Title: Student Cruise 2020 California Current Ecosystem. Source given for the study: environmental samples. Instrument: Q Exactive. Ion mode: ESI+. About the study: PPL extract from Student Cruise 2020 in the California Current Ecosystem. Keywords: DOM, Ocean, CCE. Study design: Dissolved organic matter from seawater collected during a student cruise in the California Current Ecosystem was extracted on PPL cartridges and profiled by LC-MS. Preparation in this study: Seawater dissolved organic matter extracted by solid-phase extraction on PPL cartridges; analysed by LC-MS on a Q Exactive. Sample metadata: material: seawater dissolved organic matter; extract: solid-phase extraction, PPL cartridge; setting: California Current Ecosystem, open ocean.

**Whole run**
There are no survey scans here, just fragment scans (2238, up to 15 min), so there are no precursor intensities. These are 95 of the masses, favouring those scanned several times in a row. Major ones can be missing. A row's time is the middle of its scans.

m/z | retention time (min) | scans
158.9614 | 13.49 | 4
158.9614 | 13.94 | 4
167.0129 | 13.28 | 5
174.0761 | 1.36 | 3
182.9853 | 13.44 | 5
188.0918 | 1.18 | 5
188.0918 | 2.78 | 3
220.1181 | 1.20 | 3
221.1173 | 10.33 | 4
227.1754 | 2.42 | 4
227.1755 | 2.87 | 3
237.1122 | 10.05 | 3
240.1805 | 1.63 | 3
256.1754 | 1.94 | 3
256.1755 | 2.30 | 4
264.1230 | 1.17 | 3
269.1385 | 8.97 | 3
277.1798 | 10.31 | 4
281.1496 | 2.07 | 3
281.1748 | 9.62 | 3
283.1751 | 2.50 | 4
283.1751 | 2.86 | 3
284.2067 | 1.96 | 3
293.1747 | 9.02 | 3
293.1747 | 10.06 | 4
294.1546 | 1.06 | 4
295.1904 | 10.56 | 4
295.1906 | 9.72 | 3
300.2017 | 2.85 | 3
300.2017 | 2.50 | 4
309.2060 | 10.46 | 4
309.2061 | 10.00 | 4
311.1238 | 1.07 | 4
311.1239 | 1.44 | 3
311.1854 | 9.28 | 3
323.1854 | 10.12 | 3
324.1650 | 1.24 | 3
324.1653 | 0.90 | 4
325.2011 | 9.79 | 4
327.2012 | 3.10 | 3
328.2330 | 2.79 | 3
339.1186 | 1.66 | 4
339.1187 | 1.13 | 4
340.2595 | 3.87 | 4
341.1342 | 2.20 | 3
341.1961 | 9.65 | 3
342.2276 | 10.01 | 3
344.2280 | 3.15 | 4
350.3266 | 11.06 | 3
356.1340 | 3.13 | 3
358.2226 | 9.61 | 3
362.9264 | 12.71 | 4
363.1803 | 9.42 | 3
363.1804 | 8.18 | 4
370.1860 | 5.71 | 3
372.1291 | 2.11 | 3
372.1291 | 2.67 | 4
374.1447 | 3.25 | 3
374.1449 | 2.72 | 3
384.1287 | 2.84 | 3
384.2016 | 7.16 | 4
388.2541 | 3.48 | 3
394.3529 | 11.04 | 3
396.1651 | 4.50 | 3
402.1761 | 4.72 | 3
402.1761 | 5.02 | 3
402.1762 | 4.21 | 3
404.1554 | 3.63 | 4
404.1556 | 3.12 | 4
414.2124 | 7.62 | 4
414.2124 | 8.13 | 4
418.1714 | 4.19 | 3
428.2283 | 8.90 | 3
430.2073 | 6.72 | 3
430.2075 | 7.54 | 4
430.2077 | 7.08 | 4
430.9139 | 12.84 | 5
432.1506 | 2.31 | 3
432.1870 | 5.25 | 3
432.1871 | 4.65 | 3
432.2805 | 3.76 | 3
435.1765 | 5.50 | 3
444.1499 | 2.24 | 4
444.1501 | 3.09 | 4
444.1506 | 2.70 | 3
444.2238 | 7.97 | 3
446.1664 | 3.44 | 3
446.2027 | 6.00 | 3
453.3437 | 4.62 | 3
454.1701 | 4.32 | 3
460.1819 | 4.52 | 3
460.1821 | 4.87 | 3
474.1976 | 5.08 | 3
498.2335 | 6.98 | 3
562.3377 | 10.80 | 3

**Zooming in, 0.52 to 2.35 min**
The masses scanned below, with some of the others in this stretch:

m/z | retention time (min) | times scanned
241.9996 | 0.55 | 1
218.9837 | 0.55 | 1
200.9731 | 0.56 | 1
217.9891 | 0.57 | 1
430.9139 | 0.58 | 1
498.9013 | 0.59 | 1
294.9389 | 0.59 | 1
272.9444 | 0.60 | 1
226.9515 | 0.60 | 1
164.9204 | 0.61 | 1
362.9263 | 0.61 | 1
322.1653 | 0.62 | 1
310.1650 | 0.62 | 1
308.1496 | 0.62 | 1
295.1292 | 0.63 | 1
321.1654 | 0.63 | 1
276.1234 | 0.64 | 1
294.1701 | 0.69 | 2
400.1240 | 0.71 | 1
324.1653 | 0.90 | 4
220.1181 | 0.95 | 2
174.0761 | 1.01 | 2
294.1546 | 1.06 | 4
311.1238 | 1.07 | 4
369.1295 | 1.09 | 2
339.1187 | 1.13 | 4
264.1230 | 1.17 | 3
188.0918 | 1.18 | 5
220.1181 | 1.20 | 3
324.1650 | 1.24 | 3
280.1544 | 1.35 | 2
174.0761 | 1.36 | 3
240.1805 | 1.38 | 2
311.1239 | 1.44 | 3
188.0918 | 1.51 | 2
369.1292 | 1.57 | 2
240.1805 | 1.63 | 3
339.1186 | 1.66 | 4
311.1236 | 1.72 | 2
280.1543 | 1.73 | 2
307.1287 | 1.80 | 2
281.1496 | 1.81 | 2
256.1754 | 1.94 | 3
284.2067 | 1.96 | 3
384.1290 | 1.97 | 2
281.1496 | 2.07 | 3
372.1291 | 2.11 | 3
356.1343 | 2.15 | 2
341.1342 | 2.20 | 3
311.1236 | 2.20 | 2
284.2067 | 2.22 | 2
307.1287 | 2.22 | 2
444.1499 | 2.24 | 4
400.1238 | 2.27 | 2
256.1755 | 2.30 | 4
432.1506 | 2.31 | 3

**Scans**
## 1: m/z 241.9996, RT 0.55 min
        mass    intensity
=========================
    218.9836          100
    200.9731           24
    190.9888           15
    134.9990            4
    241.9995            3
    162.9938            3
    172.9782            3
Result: Likely inorganic or metal-containing ion. (p = 0.80)

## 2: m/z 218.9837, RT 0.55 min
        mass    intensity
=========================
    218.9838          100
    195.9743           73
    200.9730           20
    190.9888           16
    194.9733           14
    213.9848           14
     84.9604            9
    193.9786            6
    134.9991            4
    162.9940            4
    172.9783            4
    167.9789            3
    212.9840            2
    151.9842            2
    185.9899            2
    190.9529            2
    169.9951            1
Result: Likely inorganic or metal-containing ion. (p = 0.80)

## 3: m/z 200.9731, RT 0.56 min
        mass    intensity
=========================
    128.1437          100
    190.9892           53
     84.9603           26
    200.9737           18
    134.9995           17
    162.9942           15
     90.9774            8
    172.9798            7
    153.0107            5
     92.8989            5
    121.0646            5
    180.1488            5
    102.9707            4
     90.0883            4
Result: Reads as calcium adduct ion (CaC8H3NO3+). A better scan would help confirm this. (p = 0.91)

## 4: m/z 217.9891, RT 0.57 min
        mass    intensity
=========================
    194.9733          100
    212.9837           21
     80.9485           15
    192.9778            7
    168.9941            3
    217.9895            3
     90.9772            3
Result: Likely inorganic or metal-containing ion. (p = 0.80)

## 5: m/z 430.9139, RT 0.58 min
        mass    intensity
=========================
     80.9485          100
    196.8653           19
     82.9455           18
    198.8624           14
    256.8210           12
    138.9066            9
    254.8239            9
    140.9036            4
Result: Likely salt cluster ion. (p = 0.80)

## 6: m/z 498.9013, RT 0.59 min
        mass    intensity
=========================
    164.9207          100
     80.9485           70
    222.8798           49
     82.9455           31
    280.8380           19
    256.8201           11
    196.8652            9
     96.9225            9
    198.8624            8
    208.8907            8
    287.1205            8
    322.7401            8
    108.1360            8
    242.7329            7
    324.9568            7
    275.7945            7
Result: Likely salt cluster ion. (p = 0.80)

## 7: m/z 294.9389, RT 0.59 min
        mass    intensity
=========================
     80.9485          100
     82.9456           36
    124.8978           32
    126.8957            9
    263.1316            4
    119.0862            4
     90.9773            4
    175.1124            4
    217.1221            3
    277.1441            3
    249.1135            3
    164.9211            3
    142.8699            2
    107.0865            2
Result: Likely salt cluster ion. (p = 0.80)

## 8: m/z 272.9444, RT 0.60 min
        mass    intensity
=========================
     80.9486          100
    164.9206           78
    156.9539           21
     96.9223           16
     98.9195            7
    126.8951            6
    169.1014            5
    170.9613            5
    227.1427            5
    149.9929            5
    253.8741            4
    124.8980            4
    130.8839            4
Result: Likely inorganic or metal-containing ion. (p = 0.80)

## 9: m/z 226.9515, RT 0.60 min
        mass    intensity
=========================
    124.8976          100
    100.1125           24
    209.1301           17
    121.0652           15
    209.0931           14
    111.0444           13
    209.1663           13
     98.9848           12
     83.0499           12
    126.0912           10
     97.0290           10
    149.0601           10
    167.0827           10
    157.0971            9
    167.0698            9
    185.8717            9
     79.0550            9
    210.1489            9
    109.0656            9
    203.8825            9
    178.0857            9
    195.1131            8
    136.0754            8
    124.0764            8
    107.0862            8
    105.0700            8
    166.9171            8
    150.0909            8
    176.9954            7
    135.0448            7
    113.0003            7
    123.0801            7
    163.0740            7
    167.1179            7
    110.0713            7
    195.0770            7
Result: Likely salt cluster ion. A better scan would help confirm this. (p = 0.95)

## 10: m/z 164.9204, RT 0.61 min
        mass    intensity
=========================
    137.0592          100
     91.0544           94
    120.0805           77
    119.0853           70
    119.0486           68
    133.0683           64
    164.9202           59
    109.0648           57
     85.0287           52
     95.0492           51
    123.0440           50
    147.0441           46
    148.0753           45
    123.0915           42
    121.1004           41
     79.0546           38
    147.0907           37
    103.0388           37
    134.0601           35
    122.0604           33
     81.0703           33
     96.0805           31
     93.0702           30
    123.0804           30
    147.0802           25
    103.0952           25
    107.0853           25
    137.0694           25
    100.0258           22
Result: No formula scored well. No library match.

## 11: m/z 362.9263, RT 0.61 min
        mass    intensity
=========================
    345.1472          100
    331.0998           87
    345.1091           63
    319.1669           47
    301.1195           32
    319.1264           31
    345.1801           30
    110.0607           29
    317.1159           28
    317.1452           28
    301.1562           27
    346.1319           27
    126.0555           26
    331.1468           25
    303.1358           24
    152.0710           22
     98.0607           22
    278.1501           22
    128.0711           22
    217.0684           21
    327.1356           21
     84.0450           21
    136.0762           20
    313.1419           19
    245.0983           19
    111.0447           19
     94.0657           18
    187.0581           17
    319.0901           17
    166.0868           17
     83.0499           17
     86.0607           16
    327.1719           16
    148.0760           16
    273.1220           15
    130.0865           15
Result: Likely salt cluster ion. A better scan would help confirm this. (p = 0.78)

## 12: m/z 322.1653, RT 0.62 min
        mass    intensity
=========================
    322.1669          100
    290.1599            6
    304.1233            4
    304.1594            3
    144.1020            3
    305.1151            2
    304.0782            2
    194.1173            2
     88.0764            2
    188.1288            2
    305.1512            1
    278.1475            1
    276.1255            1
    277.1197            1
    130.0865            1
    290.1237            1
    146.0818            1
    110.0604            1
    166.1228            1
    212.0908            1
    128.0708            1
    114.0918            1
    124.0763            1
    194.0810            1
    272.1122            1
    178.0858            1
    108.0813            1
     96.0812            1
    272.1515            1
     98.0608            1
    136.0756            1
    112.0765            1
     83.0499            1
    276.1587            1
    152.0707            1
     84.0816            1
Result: Precursor loses C2H6O to 276.1255. Small ions: 166.1228 C10H16NO+, 152.0707 C8H10NO2+, 146.0818 C6H12NO3+, 144.1020 C7H14NO2+, 130.0865 C6H12NO2+, 128.0708 C6H10NO2+, 124.0763 C7H10NO+, 114.0918 C6H12NO+, 112.0765 C6H10NO+, 110.0604 C6H8NO+, 108.0813 C7H10N+, 98.0608 C5H8NO+, 96.0812 C6H10N+, 88.0764 C4H10NO+, 83.0499 C5H7O+. No formula scored well. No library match.

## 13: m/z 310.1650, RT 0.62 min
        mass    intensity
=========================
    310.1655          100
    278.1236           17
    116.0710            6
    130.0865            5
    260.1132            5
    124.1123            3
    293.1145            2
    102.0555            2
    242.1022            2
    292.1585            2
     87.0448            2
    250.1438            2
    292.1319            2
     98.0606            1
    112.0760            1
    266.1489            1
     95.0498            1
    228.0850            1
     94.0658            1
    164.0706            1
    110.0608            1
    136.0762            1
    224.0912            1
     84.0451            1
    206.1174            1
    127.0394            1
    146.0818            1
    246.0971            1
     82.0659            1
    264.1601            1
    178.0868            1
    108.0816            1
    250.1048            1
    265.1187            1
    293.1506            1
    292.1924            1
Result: Composition C16H24NO5+; not identified further. A better scan would help confirm this.

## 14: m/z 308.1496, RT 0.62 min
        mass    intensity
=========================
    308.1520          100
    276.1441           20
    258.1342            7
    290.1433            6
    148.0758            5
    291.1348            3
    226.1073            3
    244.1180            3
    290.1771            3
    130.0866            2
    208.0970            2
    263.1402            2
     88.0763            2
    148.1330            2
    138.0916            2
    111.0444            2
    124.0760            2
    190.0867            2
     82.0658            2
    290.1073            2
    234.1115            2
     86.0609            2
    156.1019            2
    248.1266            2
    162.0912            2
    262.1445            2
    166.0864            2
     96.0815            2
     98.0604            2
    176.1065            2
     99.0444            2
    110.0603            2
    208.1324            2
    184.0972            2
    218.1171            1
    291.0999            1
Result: Ion formula probably C16H22NO5+.

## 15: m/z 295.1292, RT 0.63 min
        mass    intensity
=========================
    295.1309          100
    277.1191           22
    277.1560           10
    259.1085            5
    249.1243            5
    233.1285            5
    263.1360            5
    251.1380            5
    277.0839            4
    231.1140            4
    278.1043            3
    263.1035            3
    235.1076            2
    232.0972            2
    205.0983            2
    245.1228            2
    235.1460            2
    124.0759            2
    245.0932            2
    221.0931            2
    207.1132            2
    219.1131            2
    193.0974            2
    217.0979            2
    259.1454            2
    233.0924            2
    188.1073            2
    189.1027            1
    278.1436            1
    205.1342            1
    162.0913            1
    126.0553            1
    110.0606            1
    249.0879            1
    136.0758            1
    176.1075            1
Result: Likely formula C14H18N2O5 ([M+H]+, ion C14H19N2O5+). (p = 0.71).
Peak formulas, by exact mass: 110.0606: C6H8NO+; 124.0759: C7H10NO+; 126.0553: C6H8NO2+; 136.0758: C8H10NO+; 162.0913: C10H12NO+; 176.1075: C11H14NO+; 188.1073: C12H14NO+; 189.1027: C11H13N2O+; 193.0974: C10H13N2O2+; 205.0983: C11H13N2O2+ (loss of C3H6O3); 205.1342: C12H17N2O+ (loss of C2H2O4); 207.1132: C11H15N2O2+ (loss of C3H4O3); 217.0979: C12H13N2O2+ (loss of C2H6O3); 219.1131: C12H15N2O2+ (loss of C2H4O3); 221.0931: C11H13N2O3+ (loss of C3H6O2); 231.1140: C13H15N2O2+ (loss of CH2O2 + H2O); 232.0972: C13H14NO3+ (loss of CH5NO2); 233.0924: C12H13N2O3+ (loss of C2H6O2); 233.1285: C13H17N2O2+ (loss of CH2O3); 235.1076: C12H15N2O3+ (loss of C2H4O2); 245.0932: C13H13N2O3+; 249.0879: C12H13N2O4+ (loss of C2H6O); 249.1243: C13H17N2O3+ (loss of CH2O2); 259.1085: C14H15N2O3+ (loss of 2 H2O); 263.1035: C13H15N2O4+ (loss of CH4O); 277.1191: C14H17N2O4+ (loss of H2O); 278.1043: C14H16NO5+ (loss of NH3); 295.1309: C14H19N2O5+ (precursor)

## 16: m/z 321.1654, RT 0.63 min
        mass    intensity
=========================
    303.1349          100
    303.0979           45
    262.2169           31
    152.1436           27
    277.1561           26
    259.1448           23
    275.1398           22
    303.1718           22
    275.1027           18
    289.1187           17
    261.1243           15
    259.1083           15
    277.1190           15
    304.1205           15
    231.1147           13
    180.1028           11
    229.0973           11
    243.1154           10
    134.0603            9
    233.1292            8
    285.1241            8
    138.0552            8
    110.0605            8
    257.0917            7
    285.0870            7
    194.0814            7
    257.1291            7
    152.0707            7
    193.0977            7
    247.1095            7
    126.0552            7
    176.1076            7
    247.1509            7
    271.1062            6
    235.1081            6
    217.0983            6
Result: Ion formula probably C13H25N2O7+. This ion alone may not settle the call.

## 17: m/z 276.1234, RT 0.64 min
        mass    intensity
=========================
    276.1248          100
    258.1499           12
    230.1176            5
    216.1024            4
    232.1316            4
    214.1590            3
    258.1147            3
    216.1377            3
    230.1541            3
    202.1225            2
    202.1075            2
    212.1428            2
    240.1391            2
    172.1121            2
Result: Composition C15H18NO4+; not identified further. May be an in-source fragment.

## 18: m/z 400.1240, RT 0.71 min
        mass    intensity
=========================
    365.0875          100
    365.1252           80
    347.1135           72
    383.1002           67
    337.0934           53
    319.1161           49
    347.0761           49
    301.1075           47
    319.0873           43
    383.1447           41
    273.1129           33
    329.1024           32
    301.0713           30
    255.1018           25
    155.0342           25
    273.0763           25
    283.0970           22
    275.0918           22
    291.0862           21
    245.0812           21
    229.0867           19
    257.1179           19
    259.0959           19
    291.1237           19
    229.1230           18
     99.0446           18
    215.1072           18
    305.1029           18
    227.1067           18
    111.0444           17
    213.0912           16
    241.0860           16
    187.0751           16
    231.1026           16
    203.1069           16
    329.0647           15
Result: Ion formula probably C17H22NO10+. (p = 0.85).
Peak formulas, by exact mass: 99.0446: C5H7O2+; 111.0444: C6H7O2+; 155.0342: C7H7O4+; 187.0751: C12H11O2+; 203.1069: C13H15O2+; 213.0912: C14H13O2+; 215.1072: C14H15O2+; 227.1067: C15H15O2+; 229.0867: C14H13O3+; 229.1230: C15H17O2+; 231.1026: C14H15O3+; 241.0860: C15H13O3+; 245.0812: C14H13O4+; 255.1018: C16H15O3+; 257.1179: C16H17O3+; 273.0763: C15H13O5+; 273.1129: C16H17O4+; 275.0918: C15H15O5+; 291.1237: C16H19O5+; 301.0713: C16H13O6+; 305.1029: C16H17O6+ (loss of CH5NO4); 337.0934: C16H17O8+ (loss of CH5NO2); 365.0875: C17H17O9+ (loss of H2O + NH3)

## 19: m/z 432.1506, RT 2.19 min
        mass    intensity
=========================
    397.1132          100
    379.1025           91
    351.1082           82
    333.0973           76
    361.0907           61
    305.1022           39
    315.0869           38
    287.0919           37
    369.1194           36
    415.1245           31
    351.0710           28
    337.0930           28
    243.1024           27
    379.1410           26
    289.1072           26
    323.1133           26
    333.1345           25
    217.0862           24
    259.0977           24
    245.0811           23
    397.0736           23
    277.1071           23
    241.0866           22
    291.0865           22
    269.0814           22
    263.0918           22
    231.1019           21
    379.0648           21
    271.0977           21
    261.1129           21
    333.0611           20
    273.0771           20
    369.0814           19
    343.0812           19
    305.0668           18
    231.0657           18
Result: Likely formula C18H22O11 ([M+NH4]+, ion C18H26NO11+). (p = 0.96).
Peak formulas, by exact mass: 217.0862: C13H13O3+; 231.0657: C13H11O4+; 231.1019: C14H15O3+; 241.0866: C15H13O3+; 243.1024: C15H15O3+; 259.0977: C15H15O4+; 261.1129: C15H17O4+; 263.0918: C14H15O5+; 269.0814: C16H13O4+; 271.0977: C16H15O4+; 273.0771: C15H13O5+; 287.0919: C16H15O5+; 289.1072: C16H17O5+; 291.0865: C15H15O6+; 305.0668: C15H13O7+; 305.1022: C16H17O6+; 315.0869: C17H15O6+; 323.1133: C16H19O7+; 333.0611: C16H13O8+; 333.0973: C17H17O7+; 337.0930: C16H17O8+; 351.1082: C17H19O8+; 369.1194: C17H21O9+ (loss of CH5NO2); 397.1132: C18H21O10+ (loss of H2O + NH3); 415.1245: C18H23O11+ (loss of NH3)

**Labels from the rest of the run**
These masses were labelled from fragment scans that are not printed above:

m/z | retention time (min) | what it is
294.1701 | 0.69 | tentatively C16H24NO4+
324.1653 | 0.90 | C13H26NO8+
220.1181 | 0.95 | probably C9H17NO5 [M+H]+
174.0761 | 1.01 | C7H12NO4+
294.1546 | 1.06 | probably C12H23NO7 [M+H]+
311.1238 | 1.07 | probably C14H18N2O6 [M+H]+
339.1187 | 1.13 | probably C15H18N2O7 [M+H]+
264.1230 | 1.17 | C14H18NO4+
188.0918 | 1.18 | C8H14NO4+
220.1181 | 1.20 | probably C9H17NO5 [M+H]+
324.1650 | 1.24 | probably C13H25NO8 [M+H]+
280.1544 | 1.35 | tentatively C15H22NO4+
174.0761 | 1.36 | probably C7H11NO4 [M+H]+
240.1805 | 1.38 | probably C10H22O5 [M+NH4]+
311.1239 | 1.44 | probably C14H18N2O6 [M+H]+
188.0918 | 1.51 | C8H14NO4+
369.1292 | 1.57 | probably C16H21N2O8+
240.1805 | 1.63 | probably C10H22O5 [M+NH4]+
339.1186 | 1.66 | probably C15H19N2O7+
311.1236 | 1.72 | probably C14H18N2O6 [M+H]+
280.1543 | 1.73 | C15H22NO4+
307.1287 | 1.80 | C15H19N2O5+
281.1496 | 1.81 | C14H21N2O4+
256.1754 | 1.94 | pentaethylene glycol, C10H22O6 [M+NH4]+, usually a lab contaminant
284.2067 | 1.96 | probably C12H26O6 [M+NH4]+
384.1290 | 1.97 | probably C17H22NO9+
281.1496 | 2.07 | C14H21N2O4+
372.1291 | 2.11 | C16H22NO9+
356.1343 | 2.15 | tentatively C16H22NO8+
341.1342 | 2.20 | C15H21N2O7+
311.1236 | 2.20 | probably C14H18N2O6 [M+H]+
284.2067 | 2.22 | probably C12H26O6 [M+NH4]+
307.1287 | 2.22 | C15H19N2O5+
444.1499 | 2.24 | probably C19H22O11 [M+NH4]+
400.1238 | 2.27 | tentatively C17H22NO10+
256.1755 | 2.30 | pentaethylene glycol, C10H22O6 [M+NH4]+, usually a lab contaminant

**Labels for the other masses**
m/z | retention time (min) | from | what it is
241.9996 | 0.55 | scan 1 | probably an inorganic or metal-containing ion
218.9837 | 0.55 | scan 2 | probably an inorganic or metal-containing ion
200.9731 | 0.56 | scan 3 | probably a calcium adduct ion
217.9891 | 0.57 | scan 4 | probably an inorganic or metal-containing ion
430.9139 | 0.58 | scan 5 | probably a salt cluster ion
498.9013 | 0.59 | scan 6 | probably a salt cluster ion
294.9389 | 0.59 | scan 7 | probably a salt cluster ion
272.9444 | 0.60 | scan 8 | probably an inorganic or metal-containing ion
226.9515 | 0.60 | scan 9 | probably a salt cluster ion
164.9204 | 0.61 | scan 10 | not assigned
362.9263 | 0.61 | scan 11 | probably a salt cluster ion
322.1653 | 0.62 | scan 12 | not assigned
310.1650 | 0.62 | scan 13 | probably C16H24NO5+
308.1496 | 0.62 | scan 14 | tentatively C16H22NO5+
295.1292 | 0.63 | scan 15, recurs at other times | probably C14H18N2O5 [M+H]+ (perhaps background, or a peak's tail)
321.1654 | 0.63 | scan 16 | tentatively C13H25N2O7+
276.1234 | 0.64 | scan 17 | probably C15H18NO4+
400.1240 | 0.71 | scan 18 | tentatively C17H22NO10+
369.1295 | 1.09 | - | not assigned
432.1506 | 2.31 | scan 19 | probably C18H22O11 [M+NH4]+